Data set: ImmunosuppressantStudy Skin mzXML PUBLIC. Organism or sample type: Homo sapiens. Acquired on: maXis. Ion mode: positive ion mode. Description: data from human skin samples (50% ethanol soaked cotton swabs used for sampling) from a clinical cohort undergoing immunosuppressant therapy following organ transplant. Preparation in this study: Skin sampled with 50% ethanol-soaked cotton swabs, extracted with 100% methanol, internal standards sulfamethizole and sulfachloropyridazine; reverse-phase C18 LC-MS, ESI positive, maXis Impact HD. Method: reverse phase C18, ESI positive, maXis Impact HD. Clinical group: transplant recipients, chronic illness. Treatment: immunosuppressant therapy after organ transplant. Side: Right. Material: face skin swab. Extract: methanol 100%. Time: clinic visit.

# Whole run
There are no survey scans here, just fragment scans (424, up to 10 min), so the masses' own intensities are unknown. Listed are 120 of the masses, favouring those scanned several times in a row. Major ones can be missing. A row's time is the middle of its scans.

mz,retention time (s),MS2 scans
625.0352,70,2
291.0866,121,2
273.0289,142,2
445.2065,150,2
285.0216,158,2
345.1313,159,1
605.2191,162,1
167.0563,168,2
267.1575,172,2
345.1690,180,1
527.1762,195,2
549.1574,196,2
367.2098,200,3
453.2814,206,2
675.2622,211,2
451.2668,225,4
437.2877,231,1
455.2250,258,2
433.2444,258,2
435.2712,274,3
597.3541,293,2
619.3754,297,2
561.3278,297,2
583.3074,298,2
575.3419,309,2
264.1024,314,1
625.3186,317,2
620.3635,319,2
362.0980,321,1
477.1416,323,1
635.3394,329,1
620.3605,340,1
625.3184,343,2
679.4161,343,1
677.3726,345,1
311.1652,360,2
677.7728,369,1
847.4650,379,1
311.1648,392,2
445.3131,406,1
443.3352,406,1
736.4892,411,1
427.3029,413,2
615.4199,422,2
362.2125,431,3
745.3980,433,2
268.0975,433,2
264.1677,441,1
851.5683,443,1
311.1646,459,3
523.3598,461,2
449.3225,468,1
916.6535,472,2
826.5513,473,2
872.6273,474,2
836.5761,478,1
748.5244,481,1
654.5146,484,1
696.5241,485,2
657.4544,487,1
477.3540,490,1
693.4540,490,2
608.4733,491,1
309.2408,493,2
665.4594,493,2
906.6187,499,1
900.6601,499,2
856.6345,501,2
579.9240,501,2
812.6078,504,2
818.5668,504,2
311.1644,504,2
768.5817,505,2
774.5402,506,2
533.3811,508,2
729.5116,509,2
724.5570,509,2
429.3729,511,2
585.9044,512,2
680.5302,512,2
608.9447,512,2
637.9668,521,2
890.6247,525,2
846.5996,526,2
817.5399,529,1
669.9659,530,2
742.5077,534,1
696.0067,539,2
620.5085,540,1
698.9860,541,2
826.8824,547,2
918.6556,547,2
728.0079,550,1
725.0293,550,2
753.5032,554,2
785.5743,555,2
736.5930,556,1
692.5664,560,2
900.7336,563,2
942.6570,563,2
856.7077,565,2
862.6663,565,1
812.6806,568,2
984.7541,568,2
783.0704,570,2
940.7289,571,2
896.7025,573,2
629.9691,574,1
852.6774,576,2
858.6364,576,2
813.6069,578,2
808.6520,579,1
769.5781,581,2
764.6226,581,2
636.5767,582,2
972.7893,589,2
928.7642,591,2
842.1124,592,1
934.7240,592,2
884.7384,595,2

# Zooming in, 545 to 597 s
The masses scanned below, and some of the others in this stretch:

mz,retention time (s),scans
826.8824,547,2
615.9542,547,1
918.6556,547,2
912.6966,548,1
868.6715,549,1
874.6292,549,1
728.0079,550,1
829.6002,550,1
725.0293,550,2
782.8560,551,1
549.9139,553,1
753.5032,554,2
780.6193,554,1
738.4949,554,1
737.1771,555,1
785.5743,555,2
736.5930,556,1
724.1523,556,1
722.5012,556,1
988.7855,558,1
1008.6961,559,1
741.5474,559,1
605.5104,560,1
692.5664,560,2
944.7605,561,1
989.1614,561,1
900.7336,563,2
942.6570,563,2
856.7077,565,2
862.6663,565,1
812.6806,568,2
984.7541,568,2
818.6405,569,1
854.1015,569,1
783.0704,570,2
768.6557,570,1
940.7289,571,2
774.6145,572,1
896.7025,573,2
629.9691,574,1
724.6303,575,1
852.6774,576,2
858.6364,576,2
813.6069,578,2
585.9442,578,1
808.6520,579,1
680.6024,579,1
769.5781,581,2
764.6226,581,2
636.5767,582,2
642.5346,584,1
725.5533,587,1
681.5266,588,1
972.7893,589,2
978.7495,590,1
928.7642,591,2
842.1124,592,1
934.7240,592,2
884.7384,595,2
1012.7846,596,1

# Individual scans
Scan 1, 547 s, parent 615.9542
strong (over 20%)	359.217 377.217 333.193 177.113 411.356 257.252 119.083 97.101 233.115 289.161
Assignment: Small ions: 97.101 C7H13+.

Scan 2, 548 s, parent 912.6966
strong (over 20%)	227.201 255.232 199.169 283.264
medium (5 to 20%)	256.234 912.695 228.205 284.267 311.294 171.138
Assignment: Ion formula probably C48H98NO14+.
Structure candidates for C48H94O14 [M+NH4]+, most likely first:
CCCCCCCCCCCCCCCC(=O)OCCOCCOCCOCCOCCOCCOCCOCCOCCOCCOCCOC(=O)CCCCCCCCC (0.15)
CCCCCCCCCCCCCC(=O)OCCOCCOCCOCCOCCOCCOCCOCCOCCOCCOCCOC(=O)CCCCCCCCCCC (in silico) (0.09)
not listed (0.76)
Peak assignments:
912.695 C48H98NO14+ precursor
311.294 C20H39O2+
283.264 C18H35O2+
255.232 C16H31O2+
227.201 C14H27O2+
199.169 C12H23O2+
171.138 C10H19O2+

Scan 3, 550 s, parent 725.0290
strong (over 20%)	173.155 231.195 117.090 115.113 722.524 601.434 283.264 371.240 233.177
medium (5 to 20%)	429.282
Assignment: Small ions: 173.155 C10H21O2+.

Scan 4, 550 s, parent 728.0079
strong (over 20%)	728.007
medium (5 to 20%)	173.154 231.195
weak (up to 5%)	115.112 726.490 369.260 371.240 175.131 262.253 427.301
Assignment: Small ions: 173.154 C10H21O2+, 115.112 C7H15O+.

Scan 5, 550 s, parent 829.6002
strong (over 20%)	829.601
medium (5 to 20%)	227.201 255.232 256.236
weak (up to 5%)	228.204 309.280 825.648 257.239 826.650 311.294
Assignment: Ion C44H86NaO12+, likely [M+Na]+ of C44H86O12; structure open. This ion alone may not settle the call.
Peak assignments:
829.601 C44H86NaO12+ precursor
311.294 C20H39O2+
309.280 C20H37O2+
255.232 C16H31O2+
227.201 C14H27O2+

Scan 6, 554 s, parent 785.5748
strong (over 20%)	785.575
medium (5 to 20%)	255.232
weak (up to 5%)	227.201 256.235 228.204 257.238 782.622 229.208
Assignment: Ion C42H82NaO11+, likely [M+Na]+ of C42H82O11; structure open. This ion alone may not settle the call.
Peak assignments:
785.575 C42H82NaO11+ precursor
255.232 C16H31O2+
227.201 C14H27O2+

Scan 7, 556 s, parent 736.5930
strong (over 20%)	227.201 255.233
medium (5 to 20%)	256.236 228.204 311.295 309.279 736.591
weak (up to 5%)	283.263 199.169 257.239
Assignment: Ion C40H82NO10+, likely [M+NH4]+ of C40H78O10; structure open. Likely class: Glycerolipids. A better scan would help confirm this.
Structure candidates for C40H78O10 [M+NH4]+, most likely first:
CCCCCCCCCCCCCC(=O)OCCOCCOCCOCCOCCOCCOCCOC(=O)CCCCCCCCCCC (in silico) (0.15)
not listed (0.85)
Peak assignments:
736.591 C40H82NO10+ precursor
311.295 C20H39O2+
309.279 C20H37O2+
255.233 C16H31O2+
227.201 C14H27O2+

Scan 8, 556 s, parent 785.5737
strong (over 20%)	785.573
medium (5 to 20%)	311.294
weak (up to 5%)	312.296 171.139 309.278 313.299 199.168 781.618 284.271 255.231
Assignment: Ion C42H82NaO11+, likely [M+Na]+ of C42H82O11; structure open. This ion alone may not settle the call.
Peak assignments:
785.573 C42H82NaO11+ precursor
311.294 C20H39O2+
255.231 C16H31O2+
171.139 C10H19O2+

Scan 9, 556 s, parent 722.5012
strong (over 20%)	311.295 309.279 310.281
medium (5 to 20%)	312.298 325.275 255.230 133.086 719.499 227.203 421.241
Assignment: Ion formula probably C35H73NNaO12+. This ion alone may not settle the call.
Peak assignments:
421.241 C18H38NaO9+
325.275 C20H37O3+
311.295 C20H39O2+
309.279 C20H37O2+
133.086 C6H13O3+

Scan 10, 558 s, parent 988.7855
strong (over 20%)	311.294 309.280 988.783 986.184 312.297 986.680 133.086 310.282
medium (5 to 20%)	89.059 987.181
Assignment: Small ions: 133.086 C6H13O3+.

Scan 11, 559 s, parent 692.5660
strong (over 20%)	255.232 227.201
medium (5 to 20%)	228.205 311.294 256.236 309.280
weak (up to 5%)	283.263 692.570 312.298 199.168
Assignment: Ion C38H78NO9+, likely [M+NH4]+ of C38H74O9; structure open.
Structure candidates for C38H74O9 [M+NH4]+, most likely first:
CCCCCCCCCCCCCC(=O)OCCOCCOCCOCCOCCOCCOC(=O)CCCCCCCCCCC (in silico) (0.22)
not listed (0.78)
Peak assignments:
692.570 C38H78NO9+ precursor
311.294 C20H39O2+
309.280 C20H37O2+
283.263 C18H35O2+
255.232 C16H31O2+
227.201 C14H27O2+

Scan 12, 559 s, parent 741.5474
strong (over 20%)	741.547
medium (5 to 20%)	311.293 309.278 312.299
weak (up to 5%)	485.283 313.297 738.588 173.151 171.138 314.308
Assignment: Appears at about the same time as scan 7, and the two masses fit one molecule, C40H78O10, as [M+NH4]+ there and [M+Na]+ here. That would make the ion C40H78NaO10+.

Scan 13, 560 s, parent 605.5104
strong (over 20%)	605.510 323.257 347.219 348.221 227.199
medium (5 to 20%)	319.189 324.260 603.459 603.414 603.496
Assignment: Ion formula probably C36H70NaO5+. This ion alone may not settle the call.

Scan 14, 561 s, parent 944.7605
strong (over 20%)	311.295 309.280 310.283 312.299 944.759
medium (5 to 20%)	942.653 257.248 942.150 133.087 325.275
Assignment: Small ions: 133.087 C6H13O3+.

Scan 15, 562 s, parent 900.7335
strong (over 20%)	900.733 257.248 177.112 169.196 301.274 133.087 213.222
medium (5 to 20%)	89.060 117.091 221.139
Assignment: Small ions: 169.196 C12H25+, 89.060 C4H9O2+.

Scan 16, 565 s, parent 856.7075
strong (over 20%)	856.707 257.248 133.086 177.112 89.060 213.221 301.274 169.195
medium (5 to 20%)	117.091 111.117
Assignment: Ion C46H98NO12+, likely [M+NH4]+ of C46H94O12; structure open.
Peak assignments:
856.707 C46H98NO12+ precursor
301.274 C18H37O3+
257.248 C16H33O2+
213.221 C14H29O+
169.195 C12H25+
117.091 C6H13O2+
111.117 C8H15+

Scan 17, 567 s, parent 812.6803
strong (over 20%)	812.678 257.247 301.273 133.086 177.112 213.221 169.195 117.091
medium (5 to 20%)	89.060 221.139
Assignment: Ion C44H94NO11+, likely [M+NH4]+ of C44H90O11; structure open.
Structure candidates for C44H90O11 [M+NH4]+, most likely first:
CCCCCCCCCCCCOCCOCCOCCOCCOCCOCCOCCOCCOCCOCCOCCCCCCCCCCCC (0.48)
not listed (0.52)
Peak assignments:
812.678 C44H94NO11+ precursor
301.273 C18H37O3+
257.247 C16H33O2+
213.221 C14H29O+
169.195 C12H25+
117.091 C6H13O2+

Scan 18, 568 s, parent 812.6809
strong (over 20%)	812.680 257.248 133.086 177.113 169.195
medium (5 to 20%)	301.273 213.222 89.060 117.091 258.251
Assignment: Ion C44H94NO11+, likely [M+NH4]+ of C44H90O11; structure open.
Structure candidates for C44H90O11 [M+NH4]+, most likely first:
CCCCCCCCCCCCOCCOCCOCCOCCOCCOCCOCCOCCOCCOCCOCCCCCCCCCCCC (0.48)
not listed (0.52)
Peak assignments:
812.680 C44H94NO11+ precursor
301.273 C18H37O3+
257.248 C16H33O2+
213.222 C14H29O+
169.195 C12H25+
117.091 C6H13O2+

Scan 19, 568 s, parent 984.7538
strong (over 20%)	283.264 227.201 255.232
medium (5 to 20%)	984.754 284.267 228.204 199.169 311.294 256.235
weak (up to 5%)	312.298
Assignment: Tentatively CCCCCCCCCCCCCCCC(=O)OCCOCCOCCOCCOCCOCCOCCOCCOCCOCCOCCOCCOC(=O)CCCCCCCCCCC or a related isomer (C52H102O15, [M+NH4]+).
Peak assignments:
984.754 C52H106NO15+ precursor
311.294 C20H39O2+
283.264 C18H35O2+
255.232 C16H31O2+
227.201 C14H27O2+
199.169 C12H23O2+

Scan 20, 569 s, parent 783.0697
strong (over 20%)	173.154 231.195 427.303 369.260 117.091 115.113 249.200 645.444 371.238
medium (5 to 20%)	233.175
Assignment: Small ions: 173.154 C10H21O2+, 115.113 C7H15O+.

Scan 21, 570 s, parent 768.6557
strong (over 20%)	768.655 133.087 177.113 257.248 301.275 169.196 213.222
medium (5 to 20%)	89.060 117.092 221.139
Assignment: Ion C42H90NO10+, likely [M+NH4]+ of C42H86O10; structure open. Likely class: Organooxygen compounds.
Structure candidates for C42H86O10 [M+NH4]+, most likely first:
CCCCCCCCCCCCOCCOCCOCCOCCOCCOCCOCCOCCOCCOCCCCCCCCCCCC (0.48)
CCCCCCCCCCCCCCCCCCCCCCCCOCCOCCOCCOCCOCCOCCOCCOCCOCCO (0.05)
not listed (0.47)
Peak assignments:
768.655 C42H90NO10+ precursor
301.275 C18H37O3+
257.248 C16H33O2+
213.222 C14H29O+
169.196 C12H25+
117.092 C6H13O2+

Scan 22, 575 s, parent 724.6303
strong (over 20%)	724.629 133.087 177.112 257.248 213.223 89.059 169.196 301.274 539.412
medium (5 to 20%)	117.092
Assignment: Ion C40H86NO9+, likely [M+NH4]+ of C40H82O9; structure open.
Structure candidates for C40H82O9 [M+NH4]+, most likely first:
CCCCCCCCCCCCOCCOCCOCCOCCOCCOCCOCCOCCOCCCCCCCCCCCC (0.49)
not listed (0.51)
Peak assignments:
724.629 C40H86NO9+ precursor
539.412 C28H59O9+
301.274 C18H37O3+
257.248 C16H33O2+
213.223 C14H29O+
169.196 C12H25+
117.092 C6H13O2+

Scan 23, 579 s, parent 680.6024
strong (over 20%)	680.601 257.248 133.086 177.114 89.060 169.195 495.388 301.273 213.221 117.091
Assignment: Ion formula C38H82NO8+; adduct and structure open.
Peak assignments:
680.601 C38H82NO8+ precursor
495.388 C26H55O8+
301.273 C18H37O3+
257.248 C16H33O2+
213.221 C14H29O+
169.195 C12H25+
117.091 C6H13O2+

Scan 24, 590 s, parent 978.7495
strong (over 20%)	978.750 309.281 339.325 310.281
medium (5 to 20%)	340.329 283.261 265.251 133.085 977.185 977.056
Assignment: Unassigned.

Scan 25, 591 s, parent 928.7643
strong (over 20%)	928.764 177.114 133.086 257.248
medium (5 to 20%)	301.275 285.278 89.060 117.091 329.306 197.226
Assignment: Ion formula C50H106NO13+; adduct and structure open.
Peak assignments:
928.764 C50H106NO13+ precursor
329.306 C20H41O3+
301.275 C18H37O3+
285.278 C18H37O2+
257.248 C16H33O2+
197.226 C14H29+
117.091 C6H13O2+

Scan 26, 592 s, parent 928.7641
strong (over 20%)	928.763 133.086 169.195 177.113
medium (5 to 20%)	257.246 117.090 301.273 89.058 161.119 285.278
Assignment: Ion formula C50H106NO13+; adduct and structure open. Likely class: Organooxygen compounds.
Peak assignments:
928.763 C50H106NO13+ precursor
301.273 C18H37O3+
285.278 C18H37O2+
257.246 C16H33O2+
169.195 C12H25+
161.119 C11H15N+•
117.090 C6H13O2+

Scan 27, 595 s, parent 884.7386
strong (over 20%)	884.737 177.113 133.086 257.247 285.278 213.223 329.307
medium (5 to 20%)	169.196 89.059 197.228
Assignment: Ion C48H102NO12+, likely [M+NH4]+ of C48H98O12; structure open.
Structure candidates for C48H98O12 [M+NH4]+, most likely first:
CCCCCCCCCCCCCCOCCOCCOCCOCCOCCOCCOCCOCCOCCOCCOCCOCCCCCCCCCCCC (in silico) (0.13)
not listed (0.87)
Peak assignments:
884.737 C48H102NO12+ precursor
329.307 C20H41O3+
285.278 C18H37O2+
257.247 C16H33O2+

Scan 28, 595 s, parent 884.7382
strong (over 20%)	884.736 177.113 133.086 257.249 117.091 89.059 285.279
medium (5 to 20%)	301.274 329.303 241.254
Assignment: Ion formula C48H102NO12+; adduct and structure open.
Peak assignments:
884.736 C48H102NO12+ precursor
329.303 C20H41O3+
301.274 C18H37O3+
285.279 C18H37O2+
241.254 C16H33O+
117.091 C6H13O2+

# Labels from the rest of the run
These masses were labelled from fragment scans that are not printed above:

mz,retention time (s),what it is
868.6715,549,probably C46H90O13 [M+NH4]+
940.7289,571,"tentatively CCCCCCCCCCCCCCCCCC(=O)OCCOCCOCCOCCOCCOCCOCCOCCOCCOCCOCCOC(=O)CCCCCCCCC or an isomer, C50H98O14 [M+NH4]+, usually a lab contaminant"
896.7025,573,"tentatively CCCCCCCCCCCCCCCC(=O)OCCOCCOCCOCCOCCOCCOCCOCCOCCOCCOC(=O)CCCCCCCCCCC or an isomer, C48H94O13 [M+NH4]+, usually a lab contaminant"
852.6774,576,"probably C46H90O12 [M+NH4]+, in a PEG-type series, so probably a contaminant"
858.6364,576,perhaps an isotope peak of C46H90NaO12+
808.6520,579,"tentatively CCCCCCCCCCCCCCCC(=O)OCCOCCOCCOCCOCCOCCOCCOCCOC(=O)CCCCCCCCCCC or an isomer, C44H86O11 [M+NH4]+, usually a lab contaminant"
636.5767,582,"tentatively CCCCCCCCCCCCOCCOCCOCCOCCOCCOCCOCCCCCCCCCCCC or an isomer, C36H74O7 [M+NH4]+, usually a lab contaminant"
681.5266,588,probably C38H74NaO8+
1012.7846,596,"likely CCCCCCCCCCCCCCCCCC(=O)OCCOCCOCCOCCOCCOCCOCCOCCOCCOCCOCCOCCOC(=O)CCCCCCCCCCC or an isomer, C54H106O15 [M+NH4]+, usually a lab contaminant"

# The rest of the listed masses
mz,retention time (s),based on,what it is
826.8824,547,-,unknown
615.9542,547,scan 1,unknown
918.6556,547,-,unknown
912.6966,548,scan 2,tentatively C48H98NO14+
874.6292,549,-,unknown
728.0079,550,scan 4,unknown
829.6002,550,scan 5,probably C44H86O12 [M+Na]+
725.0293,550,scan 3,unknown
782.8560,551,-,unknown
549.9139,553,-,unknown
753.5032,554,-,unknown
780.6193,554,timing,probably [M+NH4]+ of the molecule that gives 785.5743 (C42H82O11)
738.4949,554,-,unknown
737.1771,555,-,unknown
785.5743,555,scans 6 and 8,probably C42H82O11 [M+Na]+
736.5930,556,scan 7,probably C40H78O10 [M+NH4]+
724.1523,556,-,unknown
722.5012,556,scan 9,tentatively C35H73NNaO12+
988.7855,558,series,"likely an ethoxylated polymer, one of a series with steps of C2H4O"
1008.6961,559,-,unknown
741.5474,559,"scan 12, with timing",probably [M+Na]+ of the molecule that gives 736.5930 (C40H78O10)
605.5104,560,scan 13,tentatively C36H70NaO5+
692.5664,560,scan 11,probably C38H74O9 [M+NH4]+
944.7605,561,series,"likely an ethoxylated polymer, one of a series with steps of C2H4O"
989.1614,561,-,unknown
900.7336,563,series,"likely an ethoxylated polymer, one of a series with steps of C2H4O"
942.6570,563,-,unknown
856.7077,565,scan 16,"probably C46H94O12 [M+NH4]+, in a PEG-type series, so probably a contaminant"
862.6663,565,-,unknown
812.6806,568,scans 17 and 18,"probably C44H90O11 [M+NH4]+, in a PEG-type series, so probably a contaminant"
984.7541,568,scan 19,"tentatively CCCCCCCCCCCCCCCC(=O)OCCOCCOCCOCCOCCOCCOCCOCCOCCOCCOCCOCCOC(=O)CCCCCCCCCCC or an isomer, C52H102O15 [M+NH4]+, usually a lab contaminant"
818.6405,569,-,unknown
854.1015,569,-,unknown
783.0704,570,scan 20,unknown
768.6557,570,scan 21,"probably C42H86O10 [M+NH4]+, in a PEG-type series, so probably a contaminant"
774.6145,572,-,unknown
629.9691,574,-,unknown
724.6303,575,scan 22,"probably C40H82O9 [M+NH4]+, in a PEG-type series, so probably a contaminant"
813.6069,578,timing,"probably [M+Na]+ of the molecule that gives 808.6520 (C44H86O11), usually a lab contaminant"
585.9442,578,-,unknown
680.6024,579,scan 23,"C38H82NO8+, in a PEG-type series, so probably a contaminant"
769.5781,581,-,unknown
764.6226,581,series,"likely an ethoxylated polymer, one of a series with steps of C2H4O"
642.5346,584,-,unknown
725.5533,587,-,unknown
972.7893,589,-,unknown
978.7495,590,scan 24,unknown
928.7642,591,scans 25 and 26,C50H106NO13+
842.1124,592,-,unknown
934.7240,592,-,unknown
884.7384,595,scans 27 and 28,probably C48H98O12 [M+NH4]+

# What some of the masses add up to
- At 555 s, 2 masses probably come from one molecule, C42H82O11: 785.5743 [M+Na]+ and 780.6193 [M+NH4]+.
- At 556 s, 2 masses probably come from one molecule, C40H78O10: 736.5930 [M+NH4]+ and 741.5474 [M+Na]+.
- At 579 s, 2 masses probably come from one molecule, tentatively CCCCCCCCCCCCCCCC(=O)OCCOCCOCCOCCOCCOCCOCCOCCOC(=O)CCCCCCCCCCC or an isomer (C44H86O11), usually a lab contaminant: 808.6520 [M+NH4]+ and 813.6069 [M+Na]+.